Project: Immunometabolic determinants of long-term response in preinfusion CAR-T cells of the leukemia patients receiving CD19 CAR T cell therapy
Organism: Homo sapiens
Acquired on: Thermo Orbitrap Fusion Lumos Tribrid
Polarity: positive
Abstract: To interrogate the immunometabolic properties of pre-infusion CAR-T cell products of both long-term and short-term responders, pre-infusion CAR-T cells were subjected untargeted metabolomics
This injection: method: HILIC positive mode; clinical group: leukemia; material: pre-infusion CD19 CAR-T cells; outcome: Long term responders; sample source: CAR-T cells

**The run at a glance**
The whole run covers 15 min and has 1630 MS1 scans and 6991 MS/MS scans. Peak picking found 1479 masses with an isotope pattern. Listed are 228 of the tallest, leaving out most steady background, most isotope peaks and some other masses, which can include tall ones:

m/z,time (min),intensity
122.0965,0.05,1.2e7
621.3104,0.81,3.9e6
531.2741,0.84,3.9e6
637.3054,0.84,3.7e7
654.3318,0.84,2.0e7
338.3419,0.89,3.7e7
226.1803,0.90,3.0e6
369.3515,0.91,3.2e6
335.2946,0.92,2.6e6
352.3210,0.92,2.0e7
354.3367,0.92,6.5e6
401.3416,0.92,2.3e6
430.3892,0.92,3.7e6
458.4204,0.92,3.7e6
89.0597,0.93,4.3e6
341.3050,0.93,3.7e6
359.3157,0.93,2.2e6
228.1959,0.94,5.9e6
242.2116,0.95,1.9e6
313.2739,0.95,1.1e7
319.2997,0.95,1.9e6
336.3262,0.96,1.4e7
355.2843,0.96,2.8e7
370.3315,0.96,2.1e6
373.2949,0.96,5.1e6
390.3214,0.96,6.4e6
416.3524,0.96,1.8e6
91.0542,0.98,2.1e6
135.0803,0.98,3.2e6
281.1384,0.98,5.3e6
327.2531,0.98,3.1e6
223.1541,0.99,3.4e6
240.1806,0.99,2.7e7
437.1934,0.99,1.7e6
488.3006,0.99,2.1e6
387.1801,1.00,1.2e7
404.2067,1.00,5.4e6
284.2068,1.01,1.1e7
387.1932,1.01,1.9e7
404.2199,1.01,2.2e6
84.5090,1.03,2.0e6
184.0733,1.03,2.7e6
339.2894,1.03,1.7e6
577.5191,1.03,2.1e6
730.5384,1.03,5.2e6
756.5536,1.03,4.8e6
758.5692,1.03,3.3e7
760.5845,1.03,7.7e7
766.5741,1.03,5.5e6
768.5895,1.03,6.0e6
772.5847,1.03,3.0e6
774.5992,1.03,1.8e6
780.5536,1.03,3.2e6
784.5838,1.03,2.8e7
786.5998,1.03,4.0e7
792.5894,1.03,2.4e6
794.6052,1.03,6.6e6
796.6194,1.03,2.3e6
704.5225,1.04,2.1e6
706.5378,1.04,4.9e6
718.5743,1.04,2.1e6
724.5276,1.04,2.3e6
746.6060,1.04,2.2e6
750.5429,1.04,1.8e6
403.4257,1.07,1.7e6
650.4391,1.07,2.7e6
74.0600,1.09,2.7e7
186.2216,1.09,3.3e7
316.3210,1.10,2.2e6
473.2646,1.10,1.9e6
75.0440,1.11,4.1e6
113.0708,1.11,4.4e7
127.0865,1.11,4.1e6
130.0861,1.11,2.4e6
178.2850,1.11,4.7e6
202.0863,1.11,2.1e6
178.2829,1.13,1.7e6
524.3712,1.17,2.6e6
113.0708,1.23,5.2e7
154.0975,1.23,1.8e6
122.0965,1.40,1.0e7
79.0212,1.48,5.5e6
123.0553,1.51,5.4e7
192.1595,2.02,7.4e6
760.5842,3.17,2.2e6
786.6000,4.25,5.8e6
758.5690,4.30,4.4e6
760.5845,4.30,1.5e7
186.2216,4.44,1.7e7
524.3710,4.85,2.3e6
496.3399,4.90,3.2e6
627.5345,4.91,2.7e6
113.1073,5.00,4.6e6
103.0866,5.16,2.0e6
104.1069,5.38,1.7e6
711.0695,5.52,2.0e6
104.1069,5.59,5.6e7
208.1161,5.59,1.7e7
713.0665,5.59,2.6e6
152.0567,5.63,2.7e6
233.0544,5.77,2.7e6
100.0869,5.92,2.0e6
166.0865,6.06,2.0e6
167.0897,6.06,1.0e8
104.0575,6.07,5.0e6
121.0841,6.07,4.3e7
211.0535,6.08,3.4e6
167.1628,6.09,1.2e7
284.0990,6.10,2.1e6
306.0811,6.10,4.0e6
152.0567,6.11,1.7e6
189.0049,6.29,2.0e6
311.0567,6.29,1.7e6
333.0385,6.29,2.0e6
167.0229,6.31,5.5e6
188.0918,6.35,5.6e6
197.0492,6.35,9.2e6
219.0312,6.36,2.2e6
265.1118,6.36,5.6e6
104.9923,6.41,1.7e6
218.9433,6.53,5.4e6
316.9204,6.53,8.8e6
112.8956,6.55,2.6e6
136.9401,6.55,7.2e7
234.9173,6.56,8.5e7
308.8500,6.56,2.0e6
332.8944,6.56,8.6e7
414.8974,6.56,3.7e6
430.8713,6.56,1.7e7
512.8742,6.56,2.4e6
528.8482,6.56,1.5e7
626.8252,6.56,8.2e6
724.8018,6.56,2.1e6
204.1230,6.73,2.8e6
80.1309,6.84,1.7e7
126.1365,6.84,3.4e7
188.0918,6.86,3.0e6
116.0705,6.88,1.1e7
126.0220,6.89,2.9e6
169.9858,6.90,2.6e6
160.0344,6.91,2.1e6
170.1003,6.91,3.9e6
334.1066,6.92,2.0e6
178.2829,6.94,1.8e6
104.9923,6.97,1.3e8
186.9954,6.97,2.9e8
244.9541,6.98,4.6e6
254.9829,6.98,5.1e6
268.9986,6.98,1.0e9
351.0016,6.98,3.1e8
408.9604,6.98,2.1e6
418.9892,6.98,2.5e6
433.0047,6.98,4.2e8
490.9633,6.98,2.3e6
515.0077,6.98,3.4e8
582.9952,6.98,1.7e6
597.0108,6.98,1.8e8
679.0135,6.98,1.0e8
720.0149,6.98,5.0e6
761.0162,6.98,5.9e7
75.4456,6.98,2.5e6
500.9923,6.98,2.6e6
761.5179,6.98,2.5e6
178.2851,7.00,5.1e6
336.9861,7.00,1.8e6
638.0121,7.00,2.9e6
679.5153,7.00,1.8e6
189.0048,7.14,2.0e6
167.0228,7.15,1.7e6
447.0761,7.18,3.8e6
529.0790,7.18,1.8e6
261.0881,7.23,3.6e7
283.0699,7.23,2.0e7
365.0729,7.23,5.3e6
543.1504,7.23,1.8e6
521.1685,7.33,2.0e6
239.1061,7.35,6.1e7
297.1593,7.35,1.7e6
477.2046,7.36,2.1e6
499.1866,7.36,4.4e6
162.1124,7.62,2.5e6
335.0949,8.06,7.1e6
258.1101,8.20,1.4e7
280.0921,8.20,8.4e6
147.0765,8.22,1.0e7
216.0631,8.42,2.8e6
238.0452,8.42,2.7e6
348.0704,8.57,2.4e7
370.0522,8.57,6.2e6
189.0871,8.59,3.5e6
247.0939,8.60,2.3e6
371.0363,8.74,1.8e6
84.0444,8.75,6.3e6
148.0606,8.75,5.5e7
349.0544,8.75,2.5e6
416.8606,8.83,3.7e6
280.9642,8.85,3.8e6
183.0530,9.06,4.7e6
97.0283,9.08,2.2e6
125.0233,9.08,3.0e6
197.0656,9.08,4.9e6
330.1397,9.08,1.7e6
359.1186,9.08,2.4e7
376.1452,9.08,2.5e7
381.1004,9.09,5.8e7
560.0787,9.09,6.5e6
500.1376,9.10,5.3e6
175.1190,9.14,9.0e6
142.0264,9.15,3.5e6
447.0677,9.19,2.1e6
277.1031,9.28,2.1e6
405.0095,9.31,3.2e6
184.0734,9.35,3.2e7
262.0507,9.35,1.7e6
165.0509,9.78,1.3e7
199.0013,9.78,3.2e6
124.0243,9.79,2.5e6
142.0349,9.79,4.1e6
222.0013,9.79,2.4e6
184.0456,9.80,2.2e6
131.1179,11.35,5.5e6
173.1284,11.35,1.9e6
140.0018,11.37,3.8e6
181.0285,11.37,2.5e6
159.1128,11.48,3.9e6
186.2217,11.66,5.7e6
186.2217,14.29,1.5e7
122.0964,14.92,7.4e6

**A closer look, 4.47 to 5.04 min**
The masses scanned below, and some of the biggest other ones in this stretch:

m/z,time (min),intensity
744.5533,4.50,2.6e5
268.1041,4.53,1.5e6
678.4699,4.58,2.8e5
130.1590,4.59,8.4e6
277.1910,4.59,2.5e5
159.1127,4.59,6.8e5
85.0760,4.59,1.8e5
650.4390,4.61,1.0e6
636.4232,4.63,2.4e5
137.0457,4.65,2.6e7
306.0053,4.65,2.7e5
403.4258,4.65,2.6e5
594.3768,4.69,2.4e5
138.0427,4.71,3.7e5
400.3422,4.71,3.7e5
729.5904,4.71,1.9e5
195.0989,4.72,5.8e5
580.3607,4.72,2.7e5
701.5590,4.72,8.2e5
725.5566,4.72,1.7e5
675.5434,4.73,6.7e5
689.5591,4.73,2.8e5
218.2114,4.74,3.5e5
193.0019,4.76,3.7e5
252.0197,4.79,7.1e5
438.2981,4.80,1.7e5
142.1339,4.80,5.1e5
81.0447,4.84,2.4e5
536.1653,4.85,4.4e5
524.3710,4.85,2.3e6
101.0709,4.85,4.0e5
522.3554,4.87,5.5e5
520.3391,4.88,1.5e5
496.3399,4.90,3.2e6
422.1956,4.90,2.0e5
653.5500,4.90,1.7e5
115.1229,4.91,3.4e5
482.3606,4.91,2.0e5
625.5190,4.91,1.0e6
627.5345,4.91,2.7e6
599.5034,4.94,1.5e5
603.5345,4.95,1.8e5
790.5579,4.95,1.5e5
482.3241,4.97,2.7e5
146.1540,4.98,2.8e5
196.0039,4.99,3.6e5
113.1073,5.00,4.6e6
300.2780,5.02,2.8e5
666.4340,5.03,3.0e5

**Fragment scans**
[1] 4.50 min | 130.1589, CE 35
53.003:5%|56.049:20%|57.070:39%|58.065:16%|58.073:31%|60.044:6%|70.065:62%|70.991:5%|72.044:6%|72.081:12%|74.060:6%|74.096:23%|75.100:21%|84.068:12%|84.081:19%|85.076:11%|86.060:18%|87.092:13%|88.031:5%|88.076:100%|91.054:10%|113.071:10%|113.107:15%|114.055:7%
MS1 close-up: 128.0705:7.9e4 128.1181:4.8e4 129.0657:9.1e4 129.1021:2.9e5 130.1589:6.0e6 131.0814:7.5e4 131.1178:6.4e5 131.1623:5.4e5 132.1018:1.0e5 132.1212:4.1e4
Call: Composition C8H20N+; not identified further. Possibly formed in the source. Some main peaks are unassigned, so the spectrum may be mixed.

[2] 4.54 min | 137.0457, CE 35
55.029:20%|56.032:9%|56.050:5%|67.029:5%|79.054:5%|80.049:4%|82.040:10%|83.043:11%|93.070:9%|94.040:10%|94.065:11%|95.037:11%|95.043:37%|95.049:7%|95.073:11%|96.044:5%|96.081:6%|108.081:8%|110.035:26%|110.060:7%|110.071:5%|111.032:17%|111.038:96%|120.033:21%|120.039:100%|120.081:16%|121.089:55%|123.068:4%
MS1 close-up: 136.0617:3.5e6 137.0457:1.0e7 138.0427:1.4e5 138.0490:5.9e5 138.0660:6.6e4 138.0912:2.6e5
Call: Composition C5H5N4O+; not identified further. Some main peaks are unassigned, so the spectrum may be mixed.

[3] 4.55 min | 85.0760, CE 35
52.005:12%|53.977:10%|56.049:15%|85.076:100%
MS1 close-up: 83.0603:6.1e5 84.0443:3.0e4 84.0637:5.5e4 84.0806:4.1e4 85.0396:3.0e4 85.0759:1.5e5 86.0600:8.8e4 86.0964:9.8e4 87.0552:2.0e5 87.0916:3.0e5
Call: Composition C4H9N2+; not identified further. Possibly formed in the source.

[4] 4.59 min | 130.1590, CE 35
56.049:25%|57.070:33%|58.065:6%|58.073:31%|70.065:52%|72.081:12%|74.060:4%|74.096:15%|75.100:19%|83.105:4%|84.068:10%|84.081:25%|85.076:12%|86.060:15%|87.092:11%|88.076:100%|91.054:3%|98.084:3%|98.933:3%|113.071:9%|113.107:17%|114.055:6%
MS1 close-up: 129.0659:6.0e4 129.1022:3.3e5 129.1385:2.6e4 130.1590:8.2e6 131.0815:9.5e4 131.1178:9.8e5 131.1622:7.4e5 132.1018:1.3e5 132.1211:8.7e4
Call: Composition C8H20N+; not identified further. Possibly formed in the source. Some main peaks are unassigned, so the spectrum may be mixed.

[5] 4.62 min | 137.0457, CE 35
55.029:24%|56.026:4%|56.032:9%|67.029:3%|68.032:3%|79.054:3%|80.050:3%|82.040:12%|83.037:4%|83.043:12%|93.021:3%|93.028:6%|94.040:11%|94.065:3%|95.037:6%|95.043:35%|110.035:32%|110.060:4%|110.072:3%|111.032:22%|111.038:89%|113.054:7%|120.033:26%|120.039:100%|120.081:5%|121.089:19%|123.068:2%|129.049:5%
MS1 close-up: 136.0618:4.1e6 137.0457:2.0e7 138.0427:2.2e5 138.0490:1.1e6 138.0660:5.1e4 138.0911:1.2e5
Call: Composition C5H5N4O+; not identified further. Some main peaks are unassigned, so the spectrum may be mixed.

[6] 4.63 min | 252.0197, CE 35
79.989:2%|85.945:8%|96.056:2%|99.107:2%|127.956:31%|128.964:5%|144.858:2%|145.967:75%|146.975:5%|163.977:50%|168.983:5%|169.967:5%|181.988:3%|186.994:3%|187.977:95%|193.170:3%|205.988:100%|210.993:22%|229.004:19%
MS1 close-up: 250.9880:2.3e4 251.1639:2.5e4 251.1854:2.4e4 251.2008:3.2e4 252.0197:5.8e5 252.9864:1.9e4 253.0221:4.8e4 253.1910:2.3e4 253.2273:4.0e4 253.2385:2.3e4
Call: Reads as inorganic or metal-containing ion.

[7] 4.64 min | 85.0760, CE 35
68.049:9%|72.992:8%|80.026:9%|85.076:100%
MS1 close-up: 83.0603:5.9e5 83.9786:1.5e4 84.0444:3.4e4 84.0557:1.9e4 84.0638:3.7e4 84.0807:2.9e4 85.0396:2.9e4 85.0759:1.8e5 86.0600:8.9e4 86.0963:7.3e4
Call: Composition C4H9N2+; not identified further. Possibly formed in the source.

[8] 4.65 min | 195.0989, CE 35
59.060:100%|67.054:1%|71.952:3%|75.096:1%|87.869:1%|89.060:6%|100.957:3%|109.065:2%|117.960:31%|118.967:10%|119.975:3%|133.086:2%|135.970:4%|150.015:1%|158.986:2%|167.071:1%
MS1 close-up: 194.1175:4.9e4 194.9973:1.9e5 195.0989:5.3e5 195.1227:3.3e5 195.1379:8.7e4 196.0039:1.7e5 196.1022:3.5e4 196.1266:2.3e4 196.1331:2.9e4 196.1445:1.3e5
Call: Fragments with one fitting formula: 89.060 C4H9O2+, 59.060 C2H7N2+. The spectrum may be mixed.

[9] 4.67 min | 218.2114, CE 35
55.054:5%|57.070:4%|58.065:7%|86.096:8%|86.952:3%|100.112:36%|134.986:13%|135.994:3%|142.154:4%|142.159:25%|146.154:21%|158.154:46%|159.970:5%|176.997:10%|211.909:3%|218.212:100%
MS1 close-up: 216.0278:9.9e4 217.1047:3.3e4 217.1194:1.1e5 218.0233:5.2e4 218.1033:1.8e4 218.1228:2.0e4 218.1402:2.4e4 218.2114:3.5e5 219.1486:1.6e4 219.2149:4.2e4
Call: C12H28NO2+; most likely C12H27NO2 as [M+H]+. No structure assigned.
Possible structures for C12H27NO2 [M+H]+ (probability): 4-[butyl(3-hydroxybutyl)amino]butan-2-ol, CCCCN(CCC(C)O)CCC(C)O, p=33%; something else, p=67%
Assigned peaks: m/z 218.212 C12H28NO2+ (precursor); m/z 158.154 C9H20NO+ (C3H8O lost); m/z 146.154 C8H20NO+ (C4H8O lost); m/z 142.159 C9H20N+ (C3H8O2 lost); m/z 100.112 C6H14N+; m/z 86.096 C5H12N+; m/z 58.065 C3H8N+; m/z 57.070 C4H9+; m/z 55.054 C4H7+

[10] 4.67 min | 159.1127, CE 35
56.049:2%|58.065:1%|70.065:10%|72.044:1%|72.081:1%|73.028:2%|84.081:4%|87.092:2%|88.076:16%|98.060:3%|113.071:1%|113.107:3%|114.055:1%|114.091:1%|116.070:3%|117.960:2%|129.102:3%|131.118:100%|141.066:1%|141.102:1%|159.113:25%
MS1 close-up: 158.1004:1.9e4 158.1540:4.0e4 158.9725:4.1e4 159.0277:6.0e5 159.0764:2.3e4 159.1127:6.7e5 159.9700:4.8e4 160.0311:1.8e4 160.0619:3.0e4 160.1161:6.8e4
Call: Likely 4-(2-hydroxyethyl)piperazine-1-carbaldehyde, O=CN1CCN(CCO)CC1 (C7H14N2O2, [M+H]+). Likely class: Diazinanes. The spectrum may be mixed.
Possible structures for C7H14N2O2 [M+H]+ (probability): 4-(2-hydroxyethyl)piperazine-1-carbaldehyde, O=CN1CCN(CCO)CC1, p=74%; 1-(2-hydroxyethyl)-3-methylpiperazin-2-one, CC1NCCN(CCO)C1=O, p=3%; something else, p=23%
Assigned peaks: m/z 159.113 C7H15N2O2+ (precursor); m/z 131.118 C6H15N2O+ (CO lost); m/z 88.076 C4H10NO+ (C3H5NO lost); m/z 70.065 C4H8N+ (C3H7NO2 lost)

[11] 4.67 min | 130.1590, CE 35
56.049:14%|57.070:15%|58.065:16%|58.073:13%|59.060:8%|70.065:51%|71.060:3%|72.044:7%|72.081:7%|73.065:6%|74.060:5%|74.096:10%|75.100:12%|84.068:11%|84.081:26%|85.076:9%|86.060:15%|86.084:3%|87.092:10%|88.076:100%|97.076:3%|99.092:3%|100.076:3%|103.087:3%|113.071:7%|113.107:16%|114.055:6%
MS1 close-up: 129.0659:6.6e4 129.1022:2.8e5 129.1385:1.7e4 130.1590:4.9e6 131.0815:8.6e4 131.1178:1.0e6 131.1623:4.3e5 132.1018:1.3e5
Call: Composition C8H20N+; not identified further. Possibly formed in the source. Some main peaks are unassigned, so the spectrum may be mixed.

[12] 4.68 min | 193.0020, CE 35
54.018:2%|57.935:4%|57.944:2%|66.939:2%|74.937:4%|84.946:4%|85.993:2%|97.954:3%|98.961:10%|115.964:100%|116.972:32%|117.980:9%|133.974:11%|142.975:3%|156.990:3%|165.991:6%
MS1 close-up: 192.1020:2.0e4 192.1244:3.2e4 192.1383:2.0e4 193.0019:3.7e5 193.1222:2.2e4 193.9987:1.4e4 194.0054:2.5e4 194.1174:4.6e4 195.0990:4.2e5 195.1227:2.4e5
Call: Reads as inorganic or metal-containing ion.

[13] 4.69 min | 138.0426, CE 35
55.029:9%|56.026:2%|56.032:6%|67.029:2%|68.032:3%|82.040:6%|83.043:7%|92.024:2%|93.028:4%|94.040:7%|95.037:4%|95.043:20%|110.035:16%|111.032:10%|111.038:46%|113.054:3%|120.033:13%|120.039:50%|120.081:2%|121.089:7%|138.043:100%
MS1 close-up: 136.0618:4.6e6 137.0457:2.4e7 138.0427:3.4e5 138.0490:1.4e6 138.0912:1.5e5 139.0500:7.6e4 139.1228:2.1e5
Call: Fragments with one fitting formula: 110.035 C4H4N3O+, 94.040 C4H4N3+, 82.040 C3H4N3+, 55.029 C2H3N2+. The spectrum may be mixed.

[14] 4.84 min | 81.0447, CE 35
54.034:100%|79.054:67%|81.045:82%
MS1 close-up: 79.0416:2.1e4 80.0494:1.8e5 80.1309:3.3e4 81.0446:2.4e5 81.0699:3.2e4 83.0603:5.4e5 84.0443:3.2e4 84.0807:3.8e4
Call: C4H5N2+; most likely C4H4N2 as [M+H]+. No structure assigned.
Possible structures for C4H4N2 [M+H]+ (probability): Pyrimidine, c1cncnc1, p=17%; Pyrazine, c1cnccn1, p=17%; Pyridazine, c1ccnnc1, p=11%; something else, p=55%
Assigned peaks: m/z 81.045 C4H5N2+ (precursor); m/z 54.034 C3H4N+ (HCN lost)

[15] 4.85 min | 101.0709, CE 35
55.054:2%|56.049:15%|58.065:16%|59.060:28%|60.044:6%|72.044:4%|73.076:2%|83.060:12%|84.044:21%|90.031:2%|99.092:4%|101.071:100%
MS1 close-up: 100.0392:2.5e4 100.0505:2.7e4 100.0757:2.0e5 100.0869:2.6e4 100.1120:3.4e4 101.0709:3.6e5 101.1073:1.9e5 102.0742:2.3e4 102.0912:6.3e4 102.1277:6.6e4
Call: C4H9N2O+; most likely C4H8N2O as [M+H]+. No structure assigned.
Assigned peaks: m/z 101.071 C4H9N2O+ (precursor); m/z 84.044 C4H6NO+ (NH3 lost); m/z 83.060 C4H7N2+ (H2O lost); m/z 73.076 C3H9N2+ (CO lost); m/z 72.044 C3H6NO+ (CH3N lost); m/z 60.044 C2H6NO+ (C2H3N lost); m/z 59.060 C2H7N2+ (C2H2O lost); m/z 58.065 C3H8N+ (HNCO lost); m/z 56.049 C3H6N+ (CH3NO lost)

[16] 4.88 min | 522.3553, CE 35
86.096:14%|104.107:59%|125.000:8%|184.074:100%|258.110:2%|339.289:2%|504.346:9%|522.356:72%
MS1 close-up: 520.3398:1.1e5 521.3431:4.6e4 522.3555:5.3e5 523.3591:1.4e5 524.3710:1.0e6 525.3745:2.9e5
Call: Level 3: LPC 18:1 | C26H52NO7P | [M+H]+. The chain is known only by its carbons and double bonds.
Assigned peaks: m/z 522.356 C26H53NO7P+ (precursor); m/z 504.346 C26H51NO6P+ (H2O lost); m/z 184.074 C5H15NO4P+; m/z 125.000 C2H6O4P+; m/z 104.107 C5H14NO+; m/z 86.096 C5H12N+

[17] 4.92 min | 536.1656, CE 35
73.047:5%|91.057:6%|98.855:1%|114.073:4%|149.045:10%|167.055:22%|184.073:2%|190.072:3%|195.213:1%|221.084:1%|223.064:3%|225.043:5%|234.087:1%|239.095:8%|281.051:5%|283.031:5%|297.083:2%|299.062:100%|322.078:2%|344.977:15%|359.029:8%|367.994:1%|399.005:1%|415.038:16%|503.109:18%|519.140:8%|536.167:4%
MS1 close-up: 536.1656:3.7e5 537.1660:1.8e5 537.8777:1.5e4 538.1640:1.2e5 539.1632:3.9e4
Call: Reads as siloxane background ion.

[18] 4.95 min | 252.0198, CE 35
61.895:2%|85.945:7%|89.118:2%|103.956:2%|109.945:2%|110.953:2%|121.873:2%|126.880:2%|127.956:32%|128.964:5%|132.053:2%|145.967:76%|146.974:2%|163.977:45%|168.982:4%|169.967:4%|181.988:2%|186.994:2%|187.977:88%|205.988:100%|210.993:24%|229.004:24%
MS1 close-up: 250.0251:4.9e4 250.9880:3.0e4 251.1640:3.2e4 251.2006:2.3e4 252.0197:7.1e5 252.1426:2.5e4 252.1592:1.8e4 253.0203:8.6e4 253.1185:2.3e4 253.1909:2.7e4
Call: Reads as inorganic or metal-containing ion.

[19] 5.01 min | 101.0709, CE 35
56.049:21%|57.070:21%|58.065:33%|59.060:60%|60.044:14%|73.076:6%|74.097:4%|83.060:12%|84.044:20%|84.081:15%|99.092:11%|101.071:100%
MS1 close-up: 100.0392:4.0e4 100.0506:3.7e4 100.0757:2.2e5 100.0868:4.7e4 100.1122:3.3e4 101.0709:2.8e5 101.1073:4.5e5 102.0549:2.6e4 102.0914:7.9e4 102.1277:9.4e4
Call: C4H9N2O+; most likely C4H8N2O as [M+H]+. No structure assigned. A better scan would help confirm this. The spectrum may be mixed.
Assigned peaks: m/z 101.071 C4H9N2O+ (precursor); m/z 84.044 C4H6NO+ (NH3 lost); m/z 83.060 C4H7N2+ (H2O lost); m/z 73.076 C3H9N2+ (CO lost); m/z 60.044 C2H6NO+ (C2H3N lost); m/z 59.060 C2H7N2+ (C2H2O lost); m/z 58.065 C3H8N+ (HNCO lost); m/z 56.049 C3H6N+ (CH3NO lost)

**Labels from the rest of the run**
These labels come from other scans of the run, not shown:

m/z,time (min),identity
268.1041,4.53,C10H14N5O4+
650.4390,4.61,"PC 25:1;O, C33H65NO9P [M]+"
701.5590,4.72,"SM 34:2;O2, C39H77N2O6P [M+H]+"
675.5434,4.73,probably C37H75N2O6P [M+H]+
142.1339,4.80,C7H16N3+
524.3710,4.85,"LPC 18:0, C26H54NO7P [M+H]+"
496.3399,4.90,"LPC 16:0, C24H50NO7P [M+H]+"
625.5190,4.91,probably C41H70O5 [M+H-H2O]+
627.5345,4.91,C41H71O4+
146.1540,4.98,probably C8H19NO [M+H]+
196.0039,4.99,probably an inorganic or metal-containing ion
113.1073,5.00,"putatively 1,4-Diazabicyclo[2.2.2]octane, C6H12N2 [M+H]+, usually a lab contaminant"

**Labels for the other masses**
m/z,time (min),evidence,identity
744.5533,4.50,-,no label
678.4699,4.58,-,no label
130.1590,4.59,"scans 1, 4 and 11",probably C8H20N+ (the spectrum may be mixed)
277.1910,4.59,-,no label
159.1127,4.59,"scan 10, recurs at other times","likely 4-(2-hydroxyethyl)piperazine-1-carbaldehyde, C7H14N2O2 [M+H]+ (the spectrum may be mixed), usually a lab contaminant (perhaps background, or a peak's tail)"
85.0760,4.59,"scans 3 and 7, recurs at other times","probably C4H9N2+ (perhaps background, or a peak's tail)"
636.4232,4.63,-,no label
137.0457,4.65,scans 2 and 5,probably C5H5N4O+ (the spectrum may be mixed)
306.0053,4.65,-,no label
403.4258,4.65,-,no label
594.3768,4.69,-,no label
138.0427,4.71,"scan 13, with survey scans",probably an isotope peak of 137.0457
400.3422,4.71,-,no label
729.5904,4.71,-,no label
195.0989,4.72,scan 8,no label
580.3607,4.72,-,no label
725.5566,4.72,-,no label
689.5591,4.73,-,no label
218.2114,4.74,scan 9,probably C12H27NO2 [M+H]+
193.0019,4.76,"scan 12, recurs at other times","probably an inorganic or metal-containing ion (perhaps background, or a peak's tail)"
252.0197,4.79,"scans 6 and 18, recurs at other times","probably an inorganic or metal-containing ion (perhaps background, or a peak's tail)"
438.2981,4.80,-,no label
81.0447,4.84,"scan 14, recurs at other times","probably C4H4N2 [M+H]+ (perhaps background, or a peak's tail)"
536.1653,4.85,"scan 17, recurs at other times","probably a siloxane background ion (perhaps background, or a peak's tail)"
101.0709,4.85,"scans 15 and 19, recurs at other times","probably C4H8N2O [M+H]+ (perhaps background, or a peak's tail)"
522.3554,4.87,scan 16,"LPC 18:1, C26H52NO7P [M+H]+"
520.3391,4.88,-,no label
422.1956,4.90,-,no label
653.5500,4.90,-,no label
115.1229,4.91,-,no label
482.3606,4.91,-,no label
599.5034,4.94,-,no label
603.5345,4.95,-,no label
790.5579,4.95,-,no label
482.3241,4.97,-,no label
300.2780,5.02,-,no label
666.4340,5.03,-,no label